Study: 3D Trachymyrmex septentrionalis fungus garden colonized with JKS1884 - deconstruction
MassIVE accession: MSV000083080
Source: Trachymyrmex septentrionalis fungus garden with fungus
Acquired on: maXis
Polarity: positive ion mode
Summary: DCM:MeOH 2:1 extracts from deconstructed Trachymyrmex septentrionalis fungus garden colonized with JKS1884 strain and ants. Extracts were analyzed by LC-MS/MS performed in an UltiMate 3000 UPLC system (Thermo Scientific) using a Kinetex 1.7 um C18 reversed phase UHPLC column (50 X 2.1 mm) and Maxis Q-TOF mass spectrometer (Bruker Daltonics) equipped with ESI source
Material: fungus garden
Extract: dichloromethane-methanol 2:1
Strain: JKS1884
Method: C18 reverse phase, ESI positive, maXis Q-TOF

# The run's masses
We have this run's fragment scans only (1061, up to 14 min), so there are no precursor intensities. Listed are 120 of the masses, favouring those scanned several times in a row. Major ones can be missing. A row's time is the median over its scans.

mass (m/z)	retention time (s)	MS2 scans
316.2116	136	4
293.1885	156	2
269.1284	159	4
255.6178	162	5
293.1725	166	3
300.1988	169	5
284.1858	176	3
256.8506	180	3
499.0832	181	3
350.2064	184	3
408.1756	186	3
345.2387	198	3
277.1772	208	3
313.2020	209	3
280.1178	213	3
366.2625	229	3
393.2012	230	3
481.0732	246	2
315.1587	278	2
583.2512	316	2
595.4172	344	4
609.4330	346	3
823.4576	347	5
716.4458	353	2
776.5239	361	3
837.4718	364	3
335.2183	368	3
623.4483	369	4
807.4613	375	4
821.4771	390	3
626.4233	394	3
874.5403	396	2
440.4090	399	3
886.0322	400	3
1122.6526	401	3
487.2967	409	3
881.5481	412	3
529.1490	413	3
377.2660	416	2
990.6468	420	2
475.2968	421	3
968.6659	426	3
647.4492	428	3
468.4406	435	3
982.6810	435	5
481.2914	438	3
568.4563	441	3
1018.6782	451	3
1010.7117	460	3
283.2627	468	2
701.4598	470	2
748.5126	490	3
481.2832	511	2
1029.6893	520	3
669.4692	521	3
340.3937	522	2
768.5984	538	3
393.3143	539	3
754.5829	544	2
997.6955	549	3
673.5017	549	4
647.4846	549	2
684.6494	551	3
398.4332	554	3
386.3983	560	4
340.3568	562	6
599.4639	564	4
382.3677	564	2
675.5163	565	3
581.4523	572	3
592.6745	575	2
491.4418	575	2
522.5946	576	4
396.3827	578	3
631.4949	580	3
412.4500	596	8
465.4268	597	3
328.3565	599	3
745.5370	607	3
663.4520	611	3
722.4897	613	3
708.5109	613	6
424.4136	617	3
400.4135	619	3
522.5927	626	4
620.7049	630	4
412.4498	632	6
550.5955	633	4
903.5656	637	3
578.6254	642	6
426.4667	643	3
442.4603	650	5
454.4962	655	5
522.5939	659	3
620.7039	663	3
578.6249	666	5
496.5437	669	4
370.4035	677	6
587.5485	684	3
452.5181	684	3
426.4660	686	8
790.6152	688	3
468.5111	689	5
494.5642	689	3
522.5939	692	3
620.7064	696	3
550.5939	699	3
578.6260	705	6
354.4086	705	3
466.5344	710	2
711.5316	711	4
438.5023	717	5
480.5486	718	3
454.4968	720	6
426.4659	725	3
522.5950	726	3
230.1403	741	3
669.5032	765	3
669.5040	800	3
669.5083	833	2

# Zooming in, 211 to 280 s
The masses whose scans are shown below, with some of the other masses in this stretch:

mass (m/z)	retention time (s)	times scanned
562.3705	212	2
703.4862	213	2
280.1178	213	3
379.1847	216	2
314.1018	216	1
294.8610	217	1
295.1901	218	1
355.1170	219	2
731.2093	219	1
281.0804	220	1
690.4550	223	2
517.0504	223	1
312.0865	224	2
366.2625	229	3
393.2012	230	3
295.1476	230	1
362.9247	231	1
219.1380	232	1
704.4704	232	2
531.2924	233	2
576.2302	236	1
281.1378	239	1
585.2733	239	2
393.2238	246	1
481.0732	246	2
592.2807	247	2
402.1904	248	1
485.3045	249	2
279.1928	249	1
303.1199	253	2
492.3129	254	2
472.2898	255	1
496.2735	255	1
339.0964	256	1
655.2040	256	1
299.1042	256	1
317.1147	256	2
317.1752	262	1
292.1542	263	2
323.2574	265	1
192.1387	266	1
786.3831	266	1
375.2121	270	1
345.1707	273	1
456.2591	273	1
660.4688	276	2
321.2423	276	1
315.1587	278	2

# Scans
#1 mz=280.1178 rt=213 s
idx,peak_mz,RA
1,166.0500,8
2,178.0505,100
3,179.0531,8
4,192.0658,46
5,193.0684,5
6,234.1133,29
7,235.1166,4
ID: Composition C14H18NO5+; not identified further. Confidence 1.00. Class: Carboxylic acids and derivatives.
Peak assignments: 234.1133 = C13H16NO3+; 192.0658 = C10H10NO3+; 178.0505 = C9H8NO3+; 166.0500 = C8H8NO3+

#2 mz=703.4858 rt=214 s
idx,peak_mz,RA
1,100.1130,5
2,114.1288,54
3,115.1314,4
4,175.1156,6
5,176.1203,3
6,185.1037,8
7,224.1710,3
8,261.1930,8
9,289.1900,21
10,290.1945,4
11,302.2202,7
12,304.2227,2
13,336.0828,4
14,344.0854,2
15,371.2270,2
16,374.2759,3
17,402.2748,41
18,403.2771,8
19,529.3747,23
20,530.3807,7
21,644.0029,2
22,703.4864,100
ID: Ion formula probably C36H63N8O6+. Confidence 0.67.
Peak assignments: 703.4864 = precursor; 529.3747 = C30H49N4O4+; 402.2748 = C23H36N3O3+; 374.2759 = C17H36N5O4+; 336.0828 = C15H10N7O3+; 289.1900 = C17H25N2O2+; 261.1930 = C11H25N4O3+; 224.1710 = C7H22N5O3+; 185.1037 = C7H13N4O2+; 100.1130 = C6H14N+
Structure candidates for C36H62N8O6 [M+H]+, most likely first: CCC(C)C(C(=O)NC(CCCN=C(N)N)C(=O)O)N(C)C(=O)C(CC(C)C)NC(=O)C(Cc1ccccc1)NC(=O)C(CC(C)C)N(C)C 0.17; other 0.83

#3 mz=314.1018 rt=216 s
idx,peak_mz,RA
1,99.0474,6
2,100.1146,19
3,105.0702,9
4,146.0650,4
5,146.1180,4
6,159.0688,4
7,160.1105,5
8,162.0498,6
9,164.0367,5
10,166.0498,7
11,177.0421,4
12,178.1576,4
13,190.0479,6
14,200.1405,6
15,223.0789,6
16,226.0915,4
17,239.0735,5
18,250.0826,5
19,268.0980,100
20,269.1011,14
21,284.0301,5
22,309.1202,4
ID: Likely formula C17H15NO5 ([M+H]+, ion C17H16NO5+). Confidence 0.94. Class: Carboxylic acids and derivatives.
Peak assignments: 268.0980 = C16H14NO3+; 166.0498 = C8H8NO3+; 105.0702 = C8H9+
Structure candidates for C17H15NO5 [M+H]+, most likely first: O=C(O)C(Cc1ccccc1)N1Cc2c(O)cc(O)cc2C1=O (in silico) 0.19; other 0.81

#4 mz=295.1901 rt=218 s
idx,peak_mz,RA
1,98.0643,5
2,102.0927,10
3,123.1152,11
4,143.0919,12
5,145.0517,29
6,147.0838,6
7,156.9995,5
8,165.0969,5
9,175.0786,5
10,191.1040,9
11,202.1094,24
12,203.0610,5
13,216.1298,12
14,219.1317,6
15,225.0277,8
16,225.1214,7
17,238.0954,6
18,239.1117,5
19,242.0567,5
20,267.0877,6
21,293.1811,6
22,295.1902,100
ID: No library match. No confident formula.

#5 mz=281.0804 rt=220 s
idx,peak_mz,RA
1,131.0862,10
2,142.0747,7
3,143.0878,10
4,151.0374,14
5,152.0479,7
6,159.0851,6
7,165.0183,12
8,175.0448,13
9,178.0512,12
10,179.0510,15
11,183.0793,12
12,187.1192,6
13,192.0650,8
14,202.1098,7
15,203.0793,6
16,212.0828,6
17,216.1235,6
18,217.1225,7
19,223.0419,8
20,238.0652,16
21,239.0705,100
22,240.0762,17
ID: Ion formula probably C17H13O4+. Confidence 0.83.
Peak assignments: 239.0705 = C15H11O3+; 165.0183 = C8H5O4+

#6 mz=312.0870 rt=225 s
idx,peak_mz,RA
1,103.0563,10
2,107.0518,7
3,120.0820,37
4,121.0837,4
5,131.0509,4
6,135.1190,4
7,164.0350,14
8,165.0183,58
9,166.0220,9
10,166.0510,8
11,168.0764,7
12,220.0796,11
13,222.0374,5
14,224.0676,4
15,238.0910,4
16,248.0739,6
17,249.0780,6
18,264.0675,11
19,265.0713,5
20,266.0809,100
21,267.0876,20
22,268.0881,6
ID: Ion formula probably C17H14NO5+. This scan alone may not settle the call. Confidence 0.72.
Peak assignments: 267.0876 = C16H13NO3+•; 266.0809 = C16H12NO3+; 165.0183 = C8H5O4+; 164.0350 = C8H6NO3+

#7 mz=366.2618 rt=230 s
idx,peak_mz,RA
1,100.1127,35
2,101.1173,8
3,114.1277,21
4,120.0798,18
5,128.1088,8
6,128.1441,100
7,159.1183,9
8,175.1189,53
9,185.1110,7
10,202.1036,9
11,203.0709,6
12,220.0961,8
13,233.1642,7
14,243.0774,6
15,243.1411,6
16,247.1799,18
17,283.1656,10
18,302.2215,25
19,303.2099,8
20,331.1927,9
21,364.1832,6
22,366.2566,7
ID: Ion formula probably C21H36NO4+. This scan alone may not settle the call. Confidence 0.71.
Peak assignments: 128.1441 = C8H18N+; 120.0798 = C8H10N+; 114.1277 = C7H16N+; 100.1127 = C6H14N+

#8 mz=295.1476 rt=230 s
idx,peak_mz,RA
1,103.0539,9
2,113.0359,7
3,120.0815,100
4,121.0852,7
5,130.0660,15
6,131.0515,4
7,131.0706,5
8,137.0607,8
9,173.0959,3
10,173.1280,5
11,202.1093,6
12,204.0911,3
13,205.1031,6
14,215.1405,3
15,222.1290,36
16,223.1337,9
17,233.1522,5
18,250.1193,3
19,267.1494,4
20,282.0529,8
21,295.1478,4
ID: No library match. No confident formula. By mass alone: 120.0815 C8H10N+, 103.0539 C8H7+.

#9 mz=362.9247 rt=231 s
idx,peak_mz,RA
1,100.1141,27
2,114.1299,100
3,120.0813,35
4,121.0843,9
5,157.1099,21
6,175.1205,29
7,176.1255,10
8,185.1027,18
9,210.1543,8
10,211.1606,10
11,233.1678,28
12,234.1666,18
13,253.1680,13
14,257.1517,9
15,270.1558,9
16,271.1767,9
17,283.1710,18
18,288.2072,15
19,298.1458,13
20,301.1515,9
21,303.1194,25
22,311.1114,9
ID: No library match. No confident formula. By mass alone: 120.0813 C8H10N+.

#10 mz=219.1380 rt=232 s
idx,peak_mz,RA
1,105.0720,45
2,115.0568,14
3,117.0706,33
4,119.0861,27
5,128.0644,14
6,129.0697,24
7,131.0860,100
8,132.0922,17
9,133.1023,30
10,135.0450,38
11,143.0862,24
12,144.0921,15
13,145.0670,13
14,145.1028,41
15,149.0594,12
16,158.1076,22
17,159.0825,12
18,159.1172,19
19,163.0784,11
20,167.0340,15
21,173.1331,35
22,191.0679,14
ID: Likely formula C14H18O2 ([M+H]+, ion C14H19O2+). Confidence 0.77.
Peak assignments: 173.1331 = C13H17+; 159.1172 = C12H15+; 149.0594 = C9H9O2+; 143.0862 = C11H11+; 135.0450 = C8H7O2+; 131.0860 = C10H11+; 129.0697 = C10H9+; 119.0861 = C9H11+; 117.0706 = C9H9+

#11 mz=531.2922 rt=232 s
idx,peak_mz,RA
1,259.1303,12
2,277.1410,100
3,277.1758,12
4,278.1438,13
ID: Composition C28H44NaO8+; not identified further. Confidence 0.99.
Peak assignments: 277.1758 = C15H26NaO3+; 277.1410 = C14H22NaO4+; 259.1303 = C14H20NaO3+

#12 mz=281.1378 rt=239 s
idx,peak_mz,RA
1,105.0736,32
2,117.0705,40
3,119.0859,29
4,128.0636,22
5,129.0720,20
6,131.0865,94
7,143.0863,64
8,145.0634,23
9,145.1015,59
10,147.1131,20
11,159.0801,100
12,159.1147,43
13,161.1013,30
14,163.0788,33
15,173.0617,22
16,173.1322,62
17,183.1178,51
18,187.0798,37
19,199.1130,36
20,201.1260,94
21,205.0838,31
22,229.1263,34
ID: Composition C15H21O5+; not identified further. This scan alone may not settle the call.

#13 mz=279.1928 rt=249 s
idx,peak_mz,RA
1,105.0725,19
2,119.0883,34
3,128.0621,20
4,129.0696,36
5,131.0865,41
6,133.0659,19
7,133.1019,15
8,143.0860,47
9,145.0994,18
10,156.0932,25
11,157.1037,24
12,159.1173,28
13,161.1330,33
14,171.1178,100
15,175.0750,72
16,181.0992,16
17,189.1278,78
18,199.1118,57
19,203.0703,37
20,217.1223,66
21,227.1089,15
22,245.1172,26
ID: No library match. No confident formula.

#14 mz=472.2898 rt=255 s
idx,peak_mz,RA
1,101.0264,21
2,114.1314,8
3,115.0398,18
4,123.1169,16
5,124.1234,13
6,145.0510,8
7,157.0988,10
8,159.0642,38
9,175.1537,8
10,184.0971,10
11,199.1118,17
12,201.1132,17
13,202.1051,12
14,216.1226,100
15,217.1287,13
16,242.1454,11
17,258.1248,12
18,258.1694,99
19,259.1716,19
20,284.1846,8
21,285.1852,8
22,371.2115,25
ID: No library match. No confident formula. By mass alone: 123.1169 C9H15+, 115.0398 C5H7O3+.

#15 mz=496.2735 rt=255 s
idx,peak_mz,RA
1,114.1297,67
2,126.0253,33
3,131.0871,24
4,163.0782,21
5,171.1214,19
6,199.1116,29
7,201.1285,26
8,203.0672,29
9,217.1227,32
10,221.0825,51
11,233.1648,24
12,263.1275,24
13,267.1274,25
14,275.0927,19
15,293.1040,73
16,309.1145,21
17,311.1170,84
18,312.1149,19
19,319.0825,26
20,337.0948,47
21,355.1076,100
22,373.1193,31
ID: Composition C26H42NO6S+; not identified further. This scan alone may not settle the call. Confidence 0.92.
Peak assignments: 355.1076 = C16H21NO6S+•; 311.1170 = C15H21NO4S+•; 309.1145 = C16H21O4S+; 293.1040 = C12H21O6S+; 275.0927 = C15H15O5+; 267.1274 = C11H23O5S+; 263.1275 = C15H19O4+; 221.0825 = C15H11NO+•; 217.1227 = C14H17O2+; 201.1285 = C14H17O+; 199.1116 = C14H15O+; 163.0782 = C7H15O2S+

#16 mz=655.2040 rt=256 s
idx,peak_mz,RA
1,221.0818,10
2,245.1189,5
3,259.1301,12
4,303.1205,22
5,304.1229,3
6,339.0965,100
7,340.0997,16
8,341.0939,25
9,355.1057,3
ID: Composition C30H42Cl2NaO10+; not identified further. Confidence 0.90.
Peak assignments: 339.0965 = C15H21ClNaO5+; 259.1301 = C14H20NaO3+; 221.0818 = C12H13O4+

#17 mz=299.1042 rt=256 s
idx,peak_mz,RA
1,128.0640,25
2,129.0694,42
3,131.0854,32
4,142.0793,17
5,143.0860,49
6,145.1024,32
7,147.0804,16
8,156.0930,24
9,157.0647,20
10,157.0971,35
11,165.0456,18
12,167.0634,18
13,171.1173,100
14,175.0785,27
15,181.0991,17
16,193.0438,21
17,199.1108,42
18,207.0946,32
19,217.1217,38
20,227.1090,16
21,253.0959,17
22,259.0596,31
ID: Ion formula probably C15H20ClO4+. Confidence 0.82.
Peak assignments: 217.1217 = C14H17O2+; 207.0946 = C13H16Cl+; 199.1108 = C14H15O+; 171.1173 = C13H15+; 165.0456 = C10H10Cl+; 157.0647 = C11H9O+; 156.0930 = C12H12+•; 147.0804 = C10H11O+; 143.0860 = C11H11+; 131.0854 = C10H11+; 129.0694 = C10H9+
Structure candidates, most likely first: Heptelidic acid chlorohydrin, CC(C)C1CCC(O)(CCl)C2C(=O)OCC(C(=O)O)=CC12 as [M+H-H2O]+ 0.29; CC(C)C1CC=C(CCl)C2C(=O)OCC(C(=O)O)=CC21 as [M+H]+ (in silico) 0.03; other 0.68

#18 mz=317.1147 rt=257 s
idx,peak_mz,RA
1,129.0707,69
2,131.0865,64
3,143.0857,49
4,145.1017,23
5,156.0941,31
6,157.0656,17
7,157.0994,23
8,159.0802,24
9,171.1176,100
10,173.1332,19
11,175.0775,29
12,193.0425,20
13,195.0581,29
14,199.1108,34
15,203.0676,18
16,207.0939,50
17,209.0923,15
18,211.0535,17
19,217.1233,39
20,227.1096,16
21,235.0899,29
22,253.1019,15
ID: Tentatively Heptelidic acid chlorohydrin, CC(C)C1CCC(O)(CCl)C2C(=O)OCC(C(=O)O)=CC12 (C15H21ClO5, [M+H]+). Confidence 0.61. Class: Prenol lipids.
Peak assignments: 217.1233 = C14H17O2+; 207.0939 = C13H16Cl+; 199.1108 = C14H15O+; 195.0581 = C11H12ClO+; 173.1332 = C13H17+; 171.1176 = C13H15+; 159.0802 = C11H11O+; 157.0656 = C11H9O+; 156.0941 = C12H12+•; 145.1017 = C11H13+; 143.0857 = C11H11+; 131.0865 = C10H11+; 129.0707 = C10H9+
Structure candidates for C15H21ClO5 [M+H]+, most likely first: Heptelidic acid chlorohydrin, CC(C)C1CCC(O)(CCl)C2C(=O)OCC(C(=O)O)=CC12 0.61; Rhinomilisin I, CC(C(=O)O)C1CCC(O)(CCl)C2CCC(C(=O)O)=CC12 0.06; other 0.33

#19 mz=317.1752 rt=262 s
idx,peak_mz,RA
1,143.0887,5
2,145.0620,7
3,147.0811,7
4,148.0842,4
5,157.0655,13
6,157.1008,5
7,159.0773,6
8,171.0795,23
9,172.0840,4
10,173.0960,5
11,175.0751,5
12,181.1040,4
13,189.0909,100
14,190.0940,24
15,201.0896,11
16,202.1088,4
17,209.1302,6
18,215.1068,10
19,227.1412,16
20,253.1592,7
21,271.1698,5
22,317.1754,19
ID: Likely formula C19H24O4 ([M+H]+, ion C19H25O4+). Confidence 0.96. Class: Prenol lipids.
Peak assignments: 317.1754 = precursor; 271.1698 = C18H23O2+; 253.1592 = C18H21O+; 215.1068 = C14H15O2+; 189.0909 = C12H13O2+; 175.0751 = C11H11O2+; 173.0960 = C12H13O+; 171.0795 = C12H11O+; 157.1008 = C12H13+; 157.0655 = C11H9O+; 147.0811 = C10H11O+

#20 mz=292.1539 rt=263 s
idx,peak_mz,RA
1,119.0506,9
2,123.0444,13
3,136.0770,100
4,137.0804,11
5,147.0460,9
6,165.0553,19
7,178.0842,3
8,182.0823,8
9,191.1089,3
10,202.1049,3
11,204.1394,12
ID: Ion formula probably C16H22NO4+. This scan alone may not settle the call.

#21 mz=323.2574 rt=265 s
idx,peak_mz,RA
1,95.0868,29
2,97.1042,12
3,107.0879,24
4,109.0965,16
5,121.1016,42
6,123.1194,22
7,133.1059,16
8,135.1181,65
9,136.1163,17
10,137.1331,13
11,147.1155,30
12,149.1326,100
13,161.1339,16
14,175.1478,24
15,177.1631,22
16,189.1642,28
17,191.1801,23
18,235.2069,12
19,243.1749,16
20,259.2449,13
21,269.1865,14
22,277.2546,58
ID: Likely formula C20H34O3 ([M+H]+, ion C20H35O3+).

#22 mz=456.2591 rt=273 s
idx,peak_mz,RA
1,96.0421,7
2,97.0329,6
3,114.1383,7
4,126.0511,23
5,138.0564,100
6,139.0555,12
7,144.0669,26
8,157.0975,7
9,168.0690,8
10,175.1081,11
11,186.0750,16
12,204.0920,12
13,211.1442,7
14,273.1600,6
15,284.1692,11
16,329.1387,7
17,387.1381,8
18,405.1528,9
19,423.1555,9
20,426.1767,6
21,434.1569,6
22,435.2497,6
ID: Composition C23H38NO8+; not identified further. This scan alone may not settle the call.

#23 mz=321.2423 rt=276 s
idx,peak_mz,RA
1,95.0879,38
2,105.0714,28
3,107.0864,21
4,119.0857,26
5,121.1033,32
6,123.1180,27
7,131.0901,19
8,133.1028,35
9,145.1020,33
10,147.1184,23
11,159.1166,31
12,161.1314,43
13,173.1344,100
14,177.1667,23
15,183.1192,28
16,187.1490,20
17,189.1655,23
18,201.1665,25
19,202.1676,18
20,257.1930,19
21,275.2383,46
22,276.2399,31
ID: Composition C20H33O3+; not identified further. This scan alone may not settle the call. Some main peaks are unassigned, so the spectrum may be mixed.

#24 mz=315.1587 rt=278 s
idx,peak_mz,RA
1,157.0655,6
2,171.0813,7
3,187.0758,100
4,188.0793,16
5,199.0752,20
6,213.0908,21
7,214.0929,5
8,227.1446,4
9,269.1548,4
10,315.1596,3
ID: Composition C19H23O4+; not identified further. Confidence 1.00. Class: Prenol lipids.
Peak assignments: 315.1596 = precursor; 269.1548 = C18H21O2+; 213.0908 = C14H13O2+; 199.0752 = C13H11O2+; 187.0758 = C12H11O2+; 171.0813 = C12H11O+; 157.0655 = C11H9O+

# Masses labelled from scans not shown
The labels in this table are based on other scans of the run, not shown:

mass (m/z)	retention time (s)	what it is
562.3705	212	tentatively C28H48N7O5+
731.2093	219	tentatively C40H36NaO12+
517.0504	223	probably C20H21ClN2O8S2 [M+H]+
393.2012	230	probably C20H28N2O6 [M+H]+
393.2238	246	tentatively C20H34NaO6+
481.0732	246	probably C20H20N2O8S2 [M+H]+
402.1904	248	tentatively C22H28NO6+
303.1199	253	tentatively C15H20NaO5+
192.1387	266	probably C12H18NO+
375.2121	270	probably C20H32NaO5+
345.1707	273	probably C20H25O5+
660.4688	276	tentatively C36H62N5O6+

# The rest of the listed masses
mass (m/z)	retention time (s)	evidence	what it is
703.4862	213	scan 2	tentatively C36H63N8O6+
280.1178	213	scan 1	C14H18NO5+
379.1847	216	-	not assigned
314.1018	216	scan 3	probably C17H15NO5 [M+H]+
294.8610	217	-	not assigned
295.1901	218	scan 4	not assigned
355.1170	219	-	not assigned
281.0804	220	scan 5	tentatively C17H13O4+
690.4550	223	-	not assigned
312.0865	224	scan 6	tentatively C17H14NO5+
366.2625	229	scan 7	tentatively C21H36NO4+
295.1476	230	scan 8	not assigned
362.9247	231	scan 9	not assigned
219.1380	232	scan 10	probably C14H18O2 [M+H]+
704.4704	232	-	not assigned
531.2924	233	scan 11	C28H44NaO8+
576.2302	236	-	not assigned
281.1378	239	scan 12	probably C15H21O5+
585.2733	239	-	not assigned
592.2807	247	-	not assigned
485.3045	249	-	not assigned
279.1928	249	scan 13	not assigned
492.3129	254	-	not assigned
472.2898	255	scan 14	not assigned
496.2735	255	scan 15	probably C26H42NO6S+
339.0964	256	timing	probably [M+Na]+ of the molecule that gives 317.1147 (tentatively Heptelidic acid chlorohydrin)
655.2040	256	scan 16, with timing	probably [2M+Na]+ of the molecule that gives 317.1147 (tentatively Heptelidic acid chlorohydrin)
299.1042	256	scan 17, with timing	probably [M+H-H2O]+ of the molecule that gives 317.1147 (tentatively Heptelidic acid chlorohydrin)
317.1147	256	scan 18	tentatively Heptelidic acid chlorohydrin, C15H21ClO5 [M+H]+
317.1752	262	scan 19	probably C19H24O4 [M+H]+
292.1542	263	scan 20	tentatively C16H22NO4+
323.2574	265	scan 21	probably C20H34O3 [M+H]+
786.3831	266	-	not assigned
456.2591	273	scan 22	probably C23H38NO8+
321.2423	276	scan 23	probably C20H33O3+ (the spectrum may be mixed)
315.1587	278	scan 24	C19H23O4+

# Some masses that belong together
- At 256 s, 4 masses probably come from one molecule, tentatively Heptelidic acid chlorohydrin (C15H21ClO5): 317.1147 [M+H]+, 339.0964 [M+Na]+, 299.1042 [M+H-H2O]+ and 655.2040 [2M+Na]+.